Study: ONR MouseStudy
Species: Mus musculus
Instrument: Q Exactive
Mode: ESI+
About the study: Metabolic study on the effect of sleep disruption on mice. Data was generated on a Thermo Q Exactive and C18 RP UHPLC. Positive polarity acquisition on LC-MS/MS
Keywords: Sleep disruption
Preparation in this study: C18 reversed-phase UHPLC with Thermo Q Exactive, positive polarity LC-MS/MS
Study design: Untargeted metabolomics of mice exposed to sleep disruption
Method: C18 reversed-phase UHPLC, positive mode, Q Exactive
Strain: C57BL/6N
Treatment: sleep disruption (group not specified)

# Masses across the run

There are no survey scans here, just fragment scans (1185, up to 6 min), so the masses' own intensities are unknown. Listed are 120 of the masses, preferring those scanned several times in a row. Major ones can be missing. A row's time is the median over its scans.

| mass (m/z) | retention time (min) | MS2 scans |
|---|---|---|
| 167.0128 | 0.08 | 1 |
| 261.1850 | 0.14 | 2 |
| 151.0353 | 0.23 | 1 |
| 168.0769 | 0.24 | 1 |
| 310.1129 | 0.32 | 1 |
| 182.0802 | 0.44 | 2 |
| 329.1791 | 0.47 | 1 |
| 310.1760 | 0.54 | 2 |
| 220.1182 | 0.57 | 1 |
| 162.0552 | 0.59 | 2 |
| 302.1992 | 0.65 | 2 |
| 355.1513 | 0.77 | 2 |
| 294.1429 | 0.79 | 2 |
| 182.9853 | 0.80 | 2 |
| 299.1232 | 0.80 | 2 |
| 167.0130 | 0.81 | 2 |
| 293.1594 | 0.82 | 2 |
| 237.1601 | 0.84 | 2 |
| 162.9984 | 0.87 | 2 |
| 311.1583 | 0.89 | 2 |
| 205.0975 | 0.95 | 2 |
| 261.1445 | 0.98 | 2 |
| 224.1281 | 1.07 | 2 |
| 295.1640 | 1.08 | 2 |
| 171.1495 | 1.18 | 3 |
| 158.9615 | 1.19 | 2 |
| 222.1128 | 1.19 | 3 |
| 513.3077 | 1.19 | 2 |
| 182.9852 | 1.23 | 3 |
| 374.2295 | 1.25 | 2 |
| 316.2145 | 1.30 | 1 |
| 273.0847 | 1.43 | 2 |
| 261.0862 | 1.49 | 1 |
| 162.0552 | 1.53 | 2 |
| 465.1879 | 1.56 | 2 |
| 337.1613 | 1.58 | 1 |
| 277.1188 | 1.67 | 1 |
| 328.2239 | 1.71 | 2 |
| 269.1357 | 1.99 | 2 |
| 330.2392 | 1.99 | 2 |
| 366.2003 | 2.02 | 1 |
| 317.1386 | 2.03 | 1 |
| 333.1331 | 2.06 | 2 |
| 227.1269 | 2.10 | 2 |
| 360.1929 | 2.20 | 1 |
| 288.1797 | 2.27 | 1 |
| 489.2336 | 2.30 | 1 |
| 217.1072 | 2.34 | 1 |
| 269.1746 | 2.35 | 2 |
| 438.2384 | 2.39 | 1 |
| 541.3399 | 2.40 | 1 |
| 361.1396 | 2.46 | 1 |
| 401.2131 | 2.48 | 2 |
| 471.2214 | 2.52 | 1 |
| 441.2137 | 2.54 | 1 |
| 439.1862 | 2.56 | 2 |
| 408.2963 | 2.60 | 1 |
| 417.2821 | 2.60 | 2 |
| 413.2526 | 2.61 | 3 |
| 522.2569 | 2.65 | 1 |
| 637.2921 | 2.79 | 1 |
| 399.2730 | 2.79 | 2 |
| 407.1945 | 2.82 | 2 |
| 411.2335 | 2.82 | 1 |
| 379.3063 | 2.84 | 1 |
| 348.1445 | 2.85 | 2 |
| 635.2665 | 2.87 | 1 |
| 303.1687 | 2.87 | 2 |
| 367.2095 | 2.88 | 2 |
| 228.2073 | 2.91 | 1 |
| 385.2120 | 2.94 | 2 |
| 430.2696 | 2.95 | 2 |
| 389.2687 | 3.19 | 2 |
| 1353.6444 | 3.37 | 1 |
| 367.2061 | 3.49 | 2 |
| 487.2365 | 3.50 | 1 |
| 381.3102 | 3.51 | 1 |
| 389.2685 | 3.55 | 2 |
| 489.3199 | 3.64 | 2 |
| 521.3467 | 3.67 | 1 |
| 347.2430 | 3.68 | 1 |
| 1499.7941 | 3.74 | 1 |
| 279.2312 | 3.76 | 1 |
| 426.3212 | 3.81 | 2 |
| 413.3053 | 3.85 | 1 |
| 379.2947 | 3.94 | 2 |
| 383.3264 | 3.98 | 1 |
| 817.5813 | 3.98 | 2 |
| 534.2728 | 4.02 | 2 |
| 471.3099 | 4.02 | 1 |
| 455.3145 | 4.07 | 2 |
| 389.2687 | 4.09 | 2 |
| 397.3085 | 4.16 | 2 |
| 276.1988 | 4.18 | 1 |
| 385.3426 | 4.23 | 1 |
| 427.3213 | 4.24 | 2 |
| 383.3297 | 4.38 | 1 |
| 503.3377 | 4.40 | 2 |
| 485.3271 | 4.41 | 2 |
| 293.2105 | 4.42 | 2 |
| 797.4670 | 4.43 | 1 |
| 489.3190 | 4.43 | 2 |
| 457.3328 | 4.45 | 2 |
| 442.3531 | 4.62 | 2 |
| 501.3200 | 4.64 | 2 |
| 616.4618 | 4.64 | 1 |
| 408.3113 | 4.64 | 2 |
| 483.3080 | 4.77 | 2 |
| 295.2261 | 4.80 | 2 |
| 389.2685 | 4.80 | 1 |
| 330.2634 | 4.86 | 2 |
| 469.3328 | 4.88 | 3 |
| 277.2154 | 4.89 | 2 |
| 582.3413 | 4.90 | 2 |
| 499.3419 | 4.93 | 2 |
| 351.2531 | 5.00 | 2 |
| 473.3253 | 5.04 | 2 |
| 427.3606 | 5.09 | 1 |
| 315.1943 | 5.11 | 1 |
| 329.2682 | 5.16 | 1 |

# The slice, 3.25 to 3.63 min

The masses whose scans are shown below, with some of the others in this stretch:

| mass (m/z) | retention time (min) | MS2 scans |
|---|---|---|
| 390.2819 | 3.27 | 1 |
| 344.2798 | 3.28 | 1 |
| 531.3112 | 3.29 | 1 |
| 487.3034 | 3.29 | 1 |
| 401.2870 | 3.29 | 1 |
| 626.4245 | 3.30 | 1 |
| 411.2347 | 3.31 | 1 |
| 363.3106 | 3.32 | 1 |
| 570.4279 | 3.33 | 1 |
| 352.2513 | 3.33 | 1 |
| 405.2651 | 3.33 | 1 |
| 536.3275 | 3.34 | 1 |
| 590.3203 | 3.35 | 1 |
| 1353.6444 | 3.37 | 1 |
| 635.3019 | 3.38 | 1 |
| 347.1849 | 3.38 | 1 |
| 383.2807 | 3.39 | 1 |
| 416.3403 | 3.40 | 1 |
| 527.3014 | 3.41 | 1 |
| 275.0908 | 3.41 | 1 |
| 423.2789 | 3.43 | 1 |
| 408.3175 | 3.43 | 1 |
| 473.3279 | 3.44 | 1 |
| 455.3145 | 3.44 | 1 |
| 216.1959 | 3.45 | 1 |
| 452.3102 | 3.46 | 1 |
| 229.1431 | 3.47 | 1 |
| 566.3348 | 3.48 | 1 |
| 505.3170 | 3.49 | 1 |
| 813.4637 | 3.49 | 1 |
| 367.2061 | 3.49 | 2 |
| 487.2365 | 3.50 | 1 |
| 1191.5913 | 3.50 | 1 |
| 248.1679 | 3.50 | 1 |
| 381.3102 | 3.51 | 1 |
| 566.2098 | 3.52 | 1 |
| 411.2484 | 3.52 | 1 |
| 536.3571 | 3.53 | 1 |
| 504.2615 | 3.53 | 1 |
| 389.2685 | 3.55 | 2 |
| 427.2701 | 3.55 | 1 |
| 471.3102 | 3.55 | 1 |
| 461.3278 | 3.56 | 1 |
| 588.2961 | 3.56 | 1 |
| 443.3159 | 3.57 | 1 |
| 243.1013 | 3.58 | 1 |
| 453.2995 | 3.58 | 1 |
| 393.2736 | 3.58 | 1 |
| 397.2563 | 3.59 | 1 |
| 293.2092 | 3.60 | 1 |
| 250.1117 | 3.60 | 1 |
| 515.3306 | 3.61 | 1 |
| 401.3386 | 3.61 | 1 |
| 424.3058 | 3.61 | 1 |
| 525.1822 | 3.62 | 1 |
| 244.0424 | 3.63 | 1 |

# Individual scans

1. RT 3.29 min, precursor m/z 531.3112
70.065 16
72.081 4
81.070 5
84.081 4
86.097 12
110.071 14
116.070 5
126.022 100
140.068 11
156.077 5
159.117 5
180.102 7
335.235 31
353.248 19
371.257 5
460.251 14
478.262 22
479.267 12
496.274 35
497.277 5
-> Best ion formula, uncertain: C26H47N2O7S+. Estimated probability 0.67. Likely class: Steroids and steroid derivatives.
Structure candidates for C26H43NO7S [M+NH4]+, most likely first:
  CC(CCC(=O)NCCS(=O)(=O)O)C1CCC2C3C(=O)C(O)C4CC(O)CCC4(C)C3CCC12C (in silico) (0.14)
  something else (0.86)
Peak formulas, by exact mass:
  m/z 70.065 C4H8N+
  m/z 72.081 C4H10N+
  m/z 81.070 C6H9+
  m/z 84.081 C5H10N+
  m/z 86.097 C5H12N+
  m/z 116.070 C5H10NO2+
  m/z 126.022 C2H8NO3S+
  m/z 159.117 C12H15+
  m/z 180.102 C10H14NO2+
  m/z 371.257 C24H35O3+
  m/z 460.251 C26H38NO4S+
  m/z 478.262 C26H40NO5S+ (loss of 2 H2O + NH3)
  m/z 479.267 C26H41NO5S+•
  m/z 496.274 C26H42NO6S+ (loss of H2O + NH3)

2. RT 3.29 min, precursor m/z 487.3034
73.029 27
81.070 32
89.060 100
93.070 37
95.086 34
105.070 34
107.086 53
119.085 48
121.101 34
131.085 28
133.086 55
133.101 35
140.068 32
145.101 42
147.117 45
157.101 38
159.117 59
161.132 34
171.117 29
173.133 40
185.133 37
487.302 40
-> Low-mass fragments fit 173.133 C13H17+, 171.117 C13H15+, 161.132 C12H17+, 159.117 C12H15+, 157.101 C12H13+, 147.117 C11H15+, 145.101 C11H13+, 133.101 C10H13+, 131.085 C10H11+, 119.085 C9H11+, 107.086 C8H11+, 105.070 C8H9+, 95.086 C7H11+, 93.070 C7H9+, 89.060 C4H9O2+, 81.070 C6H9+, 73.029 C3H5O2+. Often a marker: 89.060 (polyethylene glycol unit); isomers are possible. Formula: undetermined. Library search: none.

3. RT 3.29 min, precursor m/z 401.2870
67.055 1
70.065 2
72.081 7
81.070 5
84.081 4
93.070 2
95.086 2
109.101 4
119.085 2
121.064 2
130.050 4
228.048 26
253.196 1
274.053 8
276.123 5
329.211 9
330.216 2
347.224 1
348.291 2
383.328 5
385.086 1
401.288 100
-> Low-mass fragments fit 130.050 C5H8NO3+, 119.085 C9H11+, 109.101 C8H13+, 95.086 C7H11+, 93.070 C7H9+, 84.081 C5H10N+, 81.070 C6H9+, 72.081 C4H10N+, 70.065 C4H8N+, 67.055 C5H7+. Formula: undetermined. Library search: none.

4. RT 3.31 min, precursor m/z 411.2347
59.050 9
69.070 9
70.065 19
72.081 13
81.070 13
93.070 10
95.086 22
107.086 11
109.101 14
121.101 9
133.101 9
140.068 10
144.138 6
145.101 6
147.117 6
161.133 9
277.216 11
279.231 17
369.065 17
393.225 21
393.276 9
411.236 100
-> Neutral losses: H2O to 393.225. Low-mass fragments fit 161.133 C12H17+, 147.117 C11H15+, 145.101 C11H13+, 133.101 C10H13+, 109.101 C8H13+, 107.086 C8H11+, 95.086 C7H11+, 93.070 C7H9+, 81.070 C6H9+, 72.081 C4H10N+, 70.065 C4H8N+, 69.070 C5H9+, 59.050 C3H7O+. Often a marker: 70.065 (proline immonium); isomers are possible. Formula: undetermined. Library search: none.

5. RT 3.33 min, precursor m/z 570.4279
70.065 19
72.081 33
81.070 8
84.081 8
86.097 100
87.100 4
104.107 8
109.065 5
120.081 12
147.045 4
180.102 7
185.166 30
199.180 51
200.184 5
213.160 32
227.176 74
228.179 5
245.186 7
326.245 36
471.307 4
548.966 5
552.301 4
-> Low-mass fragments fit 120.081 C8H10N+, 104.107 C5H14NO+, 86.097 C5H12N+, 84.081 C5H10N+, 81.070 C6H9+, 72.081 C4H10N+, 70.065 C4H8N+. Often a marker: 86.097 (leucine or isoleucine immonium), 70.065 (proline immonium); isomers are possible. Formula: undetermined. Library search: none.

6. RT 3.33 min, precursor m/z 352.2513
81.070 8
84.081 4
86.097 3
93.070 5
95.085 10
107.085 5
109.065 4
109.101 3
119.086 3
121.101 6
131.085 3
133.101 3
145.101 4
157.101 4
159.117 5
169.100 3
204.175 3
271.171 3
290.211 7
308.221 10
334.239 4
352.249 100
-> Best ion formula, uncertain: C20H34NO4+. Estimated probability 0.80.
Peak formulas, by exact mass:
  m/z 81.070 C6H9+
  m/z 84.081 C5H10N+
  m/z 86.097 C5H12N+
  m/z 93.070 C7H9+
  m/z 95.085 C7H11+
  m/z 107.085 C8H11+
  m/z 109.065 C7H9O+
  m/z 109.101 C8H13+
  m/z 119.086 C9H11+
  m/z 131.085 C10H11+
  m/z 133.101 C10H13+
  m/z 145.101 C11H13+
  m/z 157.101 C12H13+
  m/z 159.117 C12H15+ (loss of C8H19NO4)
  m/z 169.100 C13H13+
  m/z 204.175 C14H22N+ (loss of C6H12O4)
  m/z 271.171 C18H23O2+
  m/z 290.211 C18H28NO2+ (loss of C2H6O2)
  m/z 308.221 C18H30NO3+ (loss of C2H4O)
  m/z 334.239 C20H32NO3+ (loss of H2O)
  m/z 352.249 precursor

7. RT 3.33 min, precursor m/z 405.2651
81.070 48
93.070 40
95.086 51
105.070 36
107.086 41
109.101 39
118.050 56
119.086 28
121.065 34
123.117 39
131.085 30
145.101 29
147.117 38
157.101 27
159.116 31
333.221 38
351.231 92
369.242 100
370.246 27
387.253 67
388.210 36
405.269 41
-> Neutral losses: H2O to 387.253. Low-mass fragments fit 159.116 C12H15+, 157.101 C12H13+, 147.117 C11H15+, 145.101 C11H13+, 131.085 C10H11+, 123.117 C9H15+, 119.086 C9H11+, 118.050 C4H8NO3+, 109.101 C8H13+, 107.086 C8H11+, 105.070 C8H9+, 95.086 C7H11+, 93.070 C7H9+, 81.070 C6H9+. Formula: undetermined. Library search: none.

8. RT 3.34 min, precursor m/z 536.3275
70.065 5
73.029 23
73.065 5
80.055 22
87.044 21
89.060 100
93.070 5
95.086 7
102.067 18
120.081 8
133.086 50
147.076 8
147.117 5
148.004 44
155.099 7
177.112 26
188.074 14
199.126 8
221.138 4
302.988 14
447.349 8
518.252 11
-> Low-mass fragments fit 147.076 C5H11N2O3+, 120.081 C8H10N+, 95.086 C7H11+, 89.060 C4H9O2+, 87.044 C4H7O2+, 73.029 C3H5O2+. Often a marker: 89.060 (polyethylene glycol unit); isomers are possible. Formula: undetermined. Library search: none.

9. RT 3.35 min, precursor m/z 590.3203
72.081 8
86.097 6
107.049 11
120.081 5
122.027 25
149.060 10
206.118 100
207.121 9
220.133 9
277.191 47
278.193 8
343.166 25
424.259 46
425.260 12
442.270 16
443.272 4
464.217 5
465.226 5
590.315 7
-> Low-mass fragments fit 86.097 C5H12N+, 72.081 C4H10N+. Formula: undetermined. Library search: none.

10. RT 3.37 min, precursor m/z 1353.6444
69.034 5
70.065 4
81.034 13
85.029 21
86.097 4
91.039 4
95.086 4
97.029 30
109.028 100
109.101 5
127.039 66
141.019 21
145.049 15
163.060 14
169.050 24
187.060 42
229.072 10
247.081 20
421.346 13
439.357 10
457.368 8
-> Low-mass fragments fit 85.029 C4H5O2+, 69.034 C4H5O+. Formula: undetermined. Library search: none.

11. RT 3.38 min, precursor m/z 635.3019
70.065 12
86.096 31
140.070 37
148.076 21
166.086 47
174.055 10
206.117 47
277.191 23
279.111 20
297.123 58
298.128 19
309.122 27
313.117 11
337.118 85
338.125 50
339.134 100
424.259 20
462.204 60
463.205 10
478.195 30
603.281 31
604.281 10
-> Ion C34H43N4O8+, likely [M+H]+ of C34H42N4O8; structure open. Estimated probability 0.89. Likely class: Tetrapyrroles and derivatives.
Structure candidates for C34H42N4O8 [M+H]+, most likely first:
  CCC1=C(C)C(Cc2[nH]c(C3c4[nH]c(CC5NC(=O)C(C)=C5CCO)c(C)c4C(=O)C3C(=O)OC)c(CCC(=O)O)c2C)NC1=O (in silico) (0.12)
  something else (0.88)
Peak formulas, by exact mass:
  m/z 70.065 C4H8N+
  m/z 86.096 C5H12N+
  m/z 140.070 C7H10NO2+
  m/z 148.076 C9H10NO+
  m/z 166.086 C9H12NO2+
  m/z 174.055 C10H8NO2+
  m/z 206.117 C12H16NO2+
  m/z 277.191 C16H25N2O2+
  m/z 279.111 C17H15N2O2+
  m/z 297.123 C17H17N2O3+
  m/z 309.122 C18H17N2O3+
  m/z 313.117 C17H17N2O4+
  m/z 337.118 C19H17N2O4+
  m/z 338.125 C16H20NO7+
  m/z 339.134 C19H19N2O4+
  m/z 424.259 C25H34N3O3+
  m/z 478.195 C26H28N3O6+ (loss of C8H15NO2)
  m/z 603.281 C33H39N4O7+ (loss of CH4O)

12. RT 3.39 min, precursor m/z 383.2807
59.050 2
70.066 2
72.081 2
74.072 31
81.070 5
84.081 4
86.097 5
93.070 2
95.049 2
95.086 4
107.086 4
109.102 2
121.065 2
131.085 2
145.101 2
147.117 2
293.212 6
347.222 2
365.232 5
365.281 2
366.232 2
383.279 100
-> Low-mass fragments fit 147.117 C11H15+, 145.101 C11H13+, 131.085 C10H11+, 121.065 C8H9O+, 109.102 C8H13+, 107.086 C8H11+, 95.086 C7H11+, 93.070 C7H9+, 86.097 C5H12N+, 84.081 C5H10N+, 81.070 C6H9+, 74.072 C2H8N3+, 72.081 C4H10N+, 70.066 C4H8N+, 59.050 C3H7O+. Often a marker: 86.097 (leucine or isoleucine immonium); isomers are possible. Candidate ion formulas, none certain: C23H35N4O+, score 0.12. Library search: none.

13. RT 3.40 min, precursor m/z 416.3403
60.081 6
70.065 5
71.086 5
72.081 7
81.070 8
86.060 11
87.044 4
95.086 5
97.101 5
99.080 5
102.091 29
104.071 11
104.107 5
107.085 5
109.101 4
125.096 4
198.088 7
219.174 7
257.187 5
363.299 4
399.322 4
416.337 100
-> Low-mass fragments fit 109.101 C8H13+, 107.085 C8H11+, 104.107 C5H14NO+, 104.071 C4H10NO2+, 97.101 C7H13+, 95.086 C7H11+, 87.044 C4H7O2+, 86.060 C4H8NO+, 81.070 C6H9+, 72.081 C4H10N+, 71.086 C5H11+, 70.065 C4H8N+, 60.081 C3H10N+. Often a marker: 104.107 (choline), 70.065 (proline immonium); isomers are possible. Formula: undetermined. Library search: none.

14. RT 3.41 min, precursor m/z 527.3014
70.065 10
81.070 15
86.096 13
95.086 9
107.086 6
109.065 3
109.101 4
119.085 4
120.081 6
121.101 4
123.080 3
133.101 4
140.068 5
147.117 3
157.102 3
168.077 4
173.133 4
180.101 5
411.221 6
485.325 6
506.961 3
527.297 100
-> Low-mass fragments fit 173.133 C13H17+, 157.102 C12H13+, 147.117 C11H15+, 133.101 C10H13+, 120.081 C8H10N+, 119.085 C9H11+, 109.101 C8H13+, 107.086 C8H11+, 95.086 C7H11+, 86.096 C5H12N+, 81.070 C6H9+, 70.065 C4H8N+. Often a marker: 120.081 (phenylalanine immonium), 86.096 (leucine or isoleucine immonium), 70.065 (proline immonium); isomers are possible. Formula: undetermined. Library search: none.

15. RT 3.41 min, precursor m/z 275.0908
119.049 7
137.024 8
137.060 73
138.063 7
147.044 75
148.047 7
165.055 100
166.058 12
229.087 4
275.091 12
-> Ion C15H15O5+, likely [M+H]+ of C15H14O5; structure open. Estimated probability 0.98. Likely class: Stilbenes.
Structure candidates for C15H14O5 [M+H]+, most likely first:
  1,2-bis(3,4-dihydroxyphenyl)propan-1-one, CC(C(=O)c1ccc(O)c(O)c1)c1ccc(O)c(O)c1 (0.18)
  something else (0.82)
Peak formulas, by exact mass:
  m/z 119.049 C8H7O+ (loss of C7H8O4)
  m/z 137.024 C7H5O3+ (loss of C8H10O2)
  m/z 137.060 C8H9O2+ (loss of C7H6O3)
  m/z 147.044 C9H7O2+ (loss of C6H8O3)
  m/z 165.055 C9H9O3+ (loss of C6H6O2)
  m/z 229.087 C14H13O3+ (loss of CH2O2)
  m/z 275.091 precursor

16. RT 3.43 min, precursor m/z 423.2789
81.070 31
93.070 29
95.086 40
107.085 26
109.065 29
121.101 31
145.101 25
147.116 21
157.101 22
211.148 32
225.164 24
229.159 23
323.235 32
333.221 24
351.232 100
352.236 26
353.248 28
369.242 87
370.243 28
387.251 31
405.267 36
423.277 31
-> Neutral losses: H2O to 405.267. Low-mass fragments fit 157.101 C12H13+, 147.116 C11H15+, 145.101 C11H13+, 107.085 C8H11+, 95.086 C7H11+, 93.070 C7H9+, 81.070 C6H9+. Formula: undetermined. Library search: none.

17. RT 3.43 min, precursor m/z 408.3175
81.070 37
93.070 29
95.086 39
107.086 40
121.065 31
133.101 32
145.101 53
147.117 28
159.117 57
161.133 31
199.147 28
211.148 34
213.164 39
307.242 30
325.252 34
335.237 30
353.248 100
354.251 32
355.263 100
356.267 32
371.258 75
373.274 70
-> Low-mass fragments fit 161.133 C12H17+, 159.117 C12H15+, 147.117 C11H15+, 145.101 C11H13+, 133.101 C10H13+, 107.086 C8H11+, 95.086 C7H11+, 93.070 C7H9+, 81.070 C6H9+. Formula: undetermined. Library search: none.

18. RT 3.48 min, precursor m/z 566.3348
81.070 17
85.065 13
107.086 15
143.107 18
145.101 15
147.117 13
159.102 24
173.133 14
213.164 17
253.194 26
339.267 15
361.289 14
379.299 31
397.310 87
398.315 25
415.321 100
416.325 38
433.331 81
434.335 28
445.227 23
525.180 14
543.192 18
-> Best ion formula, uncertain: C27H52NO9S+.

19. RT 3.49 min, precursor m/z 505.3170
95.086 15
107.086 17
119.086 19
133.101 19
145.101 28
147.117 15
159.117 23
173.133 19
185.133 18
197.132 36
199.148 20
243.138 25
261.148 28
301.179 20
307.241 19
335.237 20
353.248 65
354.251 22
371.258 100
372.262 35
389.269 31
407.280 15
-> Ion C29H45O7+, likely [M+H]+ of C29H44O7; structure open. This scan alone may not settle the call. Estimated probability 0.81.
Peak formulas, by exact mass:
  m/z 95.086 C7H11+
  m/z 107.086 C8H11+
  m/z 119.086 C9H11+
  m/z 133.101 C10H13+
  m/z 145.101 C11H13+
  m/z 147.117 C11H15+
  m/z 159.117 C12H15+
  m/z 173.133 C13H17+
  m/z 185.133 C14H17+
  m/z 197.132 C15H17+
  m/z 199.148 C15H19+
  m/z 243.138 C16H19O2+
  m/z 261.148 C16H21O3+
  m/z 301.179 C19H25O3+
  m/z 307.241 C23H31+ (loss of C6H14O7)
  m/z 353.248 C24H33O2+ (loss of C5H12O5)
  m/z 371.258 C24H35O3+ (loss of C5H10O4)
  m/z 389.269 C24H37O4+ (loss of C5H8O3)
  m/z 407.280 C24H39O5+ (loss of C5H6O2)

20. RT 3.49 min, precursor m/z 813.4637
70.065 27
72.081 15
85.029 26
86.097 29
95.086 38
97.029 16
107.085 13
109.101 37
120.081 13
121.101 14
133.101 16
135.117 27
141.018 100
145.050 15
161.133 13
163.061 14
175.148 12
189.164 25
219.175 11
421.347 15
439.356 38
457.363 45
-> Low-mass fragments fit 161.133 C12H17+, 135.117 C10H15+, 133.101 C10H13+, 120.081 C8H10N+, 109.101 C8H13+, 107.085 C8H11+, 95.086 C7H11+, 86.097 C5H12N+, 85.029 C4H5O2+, 72.081 C4H10N+, 70.065 C4H8N+. Often a marker: 86.097 (leucine or isoleucine immonium), 70.065 (proline immonium); isomers are possible. Formula: undetermined. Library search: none.

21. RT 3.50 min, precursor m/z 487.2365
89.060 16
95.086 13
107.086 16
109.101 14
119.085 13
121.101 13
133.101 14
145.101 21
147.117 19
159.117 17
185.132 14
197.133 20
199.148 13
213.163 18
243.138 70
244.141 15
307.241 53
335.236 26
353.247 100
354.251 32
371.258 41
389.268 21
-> Ion C24H39O8S+, likely [M+H]+ of C24H38O8S; structure open. Estimated probability 0.93. Likely class: Steroids and steroid derivatives.
Peak formulas, by exact mass:
  m/z 89.060 C4H9O2+
  m/z 95.086 C7H11+
  m/z 107.086 C8H11+
  m/z 109.101 C8H13+
  m/z 119.085 C9H11+
  m/z 133.101 C10H13+
  m/z 145.101 C11H13+
  m/z 147.117 C11H15+
  m/z 159.117 C12H15+
  m/z 185.132 C14H17+
  m/z 197.133 C15H17+
  m/z 199.148 C15H19+
  m/z 213.163 C16H21+
  m/z 243.138 C16H19O2+
  m/z 307.241 C23H31+
  m/z 389.268 C24H37O4+ (loss of H2O4S)

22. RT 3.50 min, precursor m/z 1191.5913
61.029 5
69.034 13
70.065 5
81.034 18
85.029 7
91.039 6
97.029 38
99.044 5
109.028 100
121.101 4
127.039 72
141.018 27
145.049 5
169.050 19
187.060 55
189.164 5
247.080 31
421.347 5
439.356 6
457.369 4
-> Low-mass fragments fit 91.039 C3H7O3+, 85.029 C4H5O2+, 70.065 C4H8N+, 69.034 C4H5O+, 61.029 C2H5O2+. Formula: undetermined. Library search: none.

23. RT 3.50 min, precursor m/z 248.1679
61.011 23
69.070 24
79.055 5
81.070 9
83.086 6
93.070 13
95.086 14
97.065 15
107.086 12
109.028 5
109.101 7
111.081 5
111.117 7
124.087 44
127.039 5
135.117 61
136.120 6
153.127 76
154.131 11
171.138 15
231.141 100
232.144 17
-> Ion formula C12H26NO2S+; adduct and structure open. Estimated probability 0.98.
Peak formulas, by exact mass:
  m/z 61.011 C2H5S+ (loss of C10H21NO2)
  m/z 69.070 C5H9+ (loss of C7H17NO2S)
  m/z 79.055 C6H7+
  m/z 81.070 C6H9+
  m/z 83.086 C6H11+ (loss of C6H15NO2S)
  m/z 93.070 C7H9+
  m/z 95.086 C7H11+
  m/z 97.065 C6H9O+
  m/z 107.086 C8H11+
  m/z 109.101 C8H13+
  m/z 111.081 C7H11O+
  m/z 111.117 C8H15+ (loss of C4H11NO2S)
  m/z 135.117 C10H15+
  m/z 153.127 C10H17O+
  m/z 171.138 C10H19O2+ (loss of C2H7NS)
  m/z 231.141 C12H23O2S+ (loss of NH3)

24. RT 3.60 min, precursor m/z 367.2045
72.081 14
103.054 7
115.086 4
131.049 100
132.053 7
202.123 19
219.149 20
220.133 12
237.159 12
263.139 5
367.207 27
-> Low-mass fragments fit 103.054 C8H7+, 72.081 C4H10N+. Candidate ion formulas, none certain: C19H31N2O3S+, score 0.29. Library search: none.

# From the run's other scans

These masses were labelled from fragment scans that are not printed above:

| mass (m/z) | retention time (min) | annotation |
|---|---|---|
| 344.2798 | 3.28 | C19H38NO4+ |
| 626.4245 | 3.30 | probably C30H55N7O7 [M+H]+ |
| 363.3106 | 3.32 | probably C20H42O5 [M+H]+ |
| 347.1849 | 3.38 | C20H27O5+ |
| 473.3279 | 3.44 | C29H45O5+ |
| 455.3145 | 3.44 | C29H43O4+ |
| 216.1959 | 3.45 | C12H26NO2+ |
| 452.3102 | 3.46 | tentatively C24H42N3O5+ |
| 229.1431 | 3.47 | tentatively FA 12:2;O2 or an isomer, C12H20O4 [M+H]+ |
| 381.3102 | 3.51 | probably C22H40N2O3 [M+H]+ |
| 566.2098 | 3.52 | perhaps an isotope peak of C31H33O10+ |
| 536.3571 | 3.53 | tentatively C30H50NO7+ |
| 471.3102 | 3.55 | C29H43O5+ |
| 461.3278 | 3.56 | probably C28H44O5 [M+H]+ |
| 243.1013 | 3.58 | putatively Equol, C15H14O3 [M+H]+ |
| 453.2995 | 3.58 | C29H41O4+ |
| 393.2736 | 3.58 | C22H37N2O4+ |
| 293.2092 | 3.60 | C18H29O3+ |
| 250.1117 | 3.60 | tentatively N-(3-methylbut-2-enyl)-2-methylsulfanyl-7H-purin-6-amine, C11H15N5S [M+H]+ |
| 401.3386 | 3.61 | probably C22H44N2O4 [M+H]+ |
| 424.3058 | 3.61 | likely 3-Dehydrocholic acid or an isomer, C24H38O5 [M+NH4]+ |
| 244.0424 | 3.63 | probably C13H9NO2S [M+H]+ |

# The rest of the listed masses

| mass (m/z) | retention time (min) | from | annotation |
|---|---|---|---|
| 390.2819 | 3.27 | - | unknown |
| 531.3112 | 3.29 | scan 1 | tentatively C26H47N2O7S+ |
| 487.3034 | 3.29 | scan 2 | unknown |
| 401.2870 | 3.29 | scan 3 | unknown |
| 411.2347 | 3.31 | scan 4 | unknown |
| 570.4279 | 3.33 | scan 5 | unknown |
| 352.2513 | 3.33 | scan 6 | tentatively C20H34NO4+ |
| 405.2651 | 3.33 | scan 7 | unknown |
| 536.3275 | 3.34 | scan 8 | unknown |
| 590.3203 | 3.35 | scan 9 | unknown |
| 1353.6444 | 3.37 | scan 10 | unknown |
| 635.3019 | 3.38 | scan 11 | probably C34H42N4O8 [M+H]+ |
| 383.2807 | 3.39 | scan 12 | unknown |
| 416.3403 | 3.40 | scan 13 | unknown |
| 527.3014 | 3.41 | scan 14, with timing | probably [M+Na]+ of the molecule that gives 505.3170 (C29H44O7) |
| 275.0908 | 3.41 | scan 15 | probably C15H14O5 [M+H]+ |
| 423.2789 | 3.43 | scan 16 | unknown |
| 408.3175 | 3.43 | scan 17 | unknown |
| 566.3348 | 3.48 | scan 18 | tentatively C27H52NO9S+ |
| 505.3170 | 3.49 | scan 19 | probably C29H44O7 [M+H]+ |
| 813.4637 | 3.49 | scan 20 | unknown |
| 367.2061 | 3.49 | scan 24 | unknown |
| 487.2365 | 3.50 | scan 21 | probably C24H38O8S [M+H]+ |
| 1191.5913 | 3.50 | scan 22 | unknown |
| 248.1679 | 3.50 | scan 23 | C12H26NO2S+ |
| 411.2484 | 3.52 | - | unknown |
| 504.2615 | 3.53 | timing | probably [M+NH4]+ of the molecule that gives 487.2365 (C24H38O8S) |
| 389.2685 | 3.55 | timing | probably [M+H-H2O]+ of the molecule that gives 424.3058 (likely 3-Dehydrocholic acid or an isomer) |
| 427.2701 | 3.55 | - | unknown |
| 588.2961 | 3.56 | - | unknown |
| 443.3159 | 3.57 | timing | probably [M+H-H2O]+ of the molecule that gives 461.3278 (C28H44O5) |
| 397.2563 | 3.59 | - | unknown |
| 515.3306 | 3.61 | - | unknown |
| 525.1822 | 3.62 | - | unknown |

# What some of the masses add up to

- At 3.49 min, 2 masses probably come from one molecule, C29H44O7: 505.3170 [M+H]+ and 527.3014 [M+Na]+.
- At 3.50 min, 2 masses probably come from one molecule, C24H38O8S: 487.2365 [M+H]+ and 504.2615 [M+NH4]+.
- At 3.56 min, 2 masses probably come from one molecule, C28H44O5: 461.3278 [M+H]+ and 443.3159 [M+H-H2O]+.
- At 3.61 min, 2 masses probably come from one molecule, likely 3-Dehydrocholic acid or an isomer (C24H38O5): 424.3058 [M+NH4]+ and 389.2685 [M+H-H2O]+.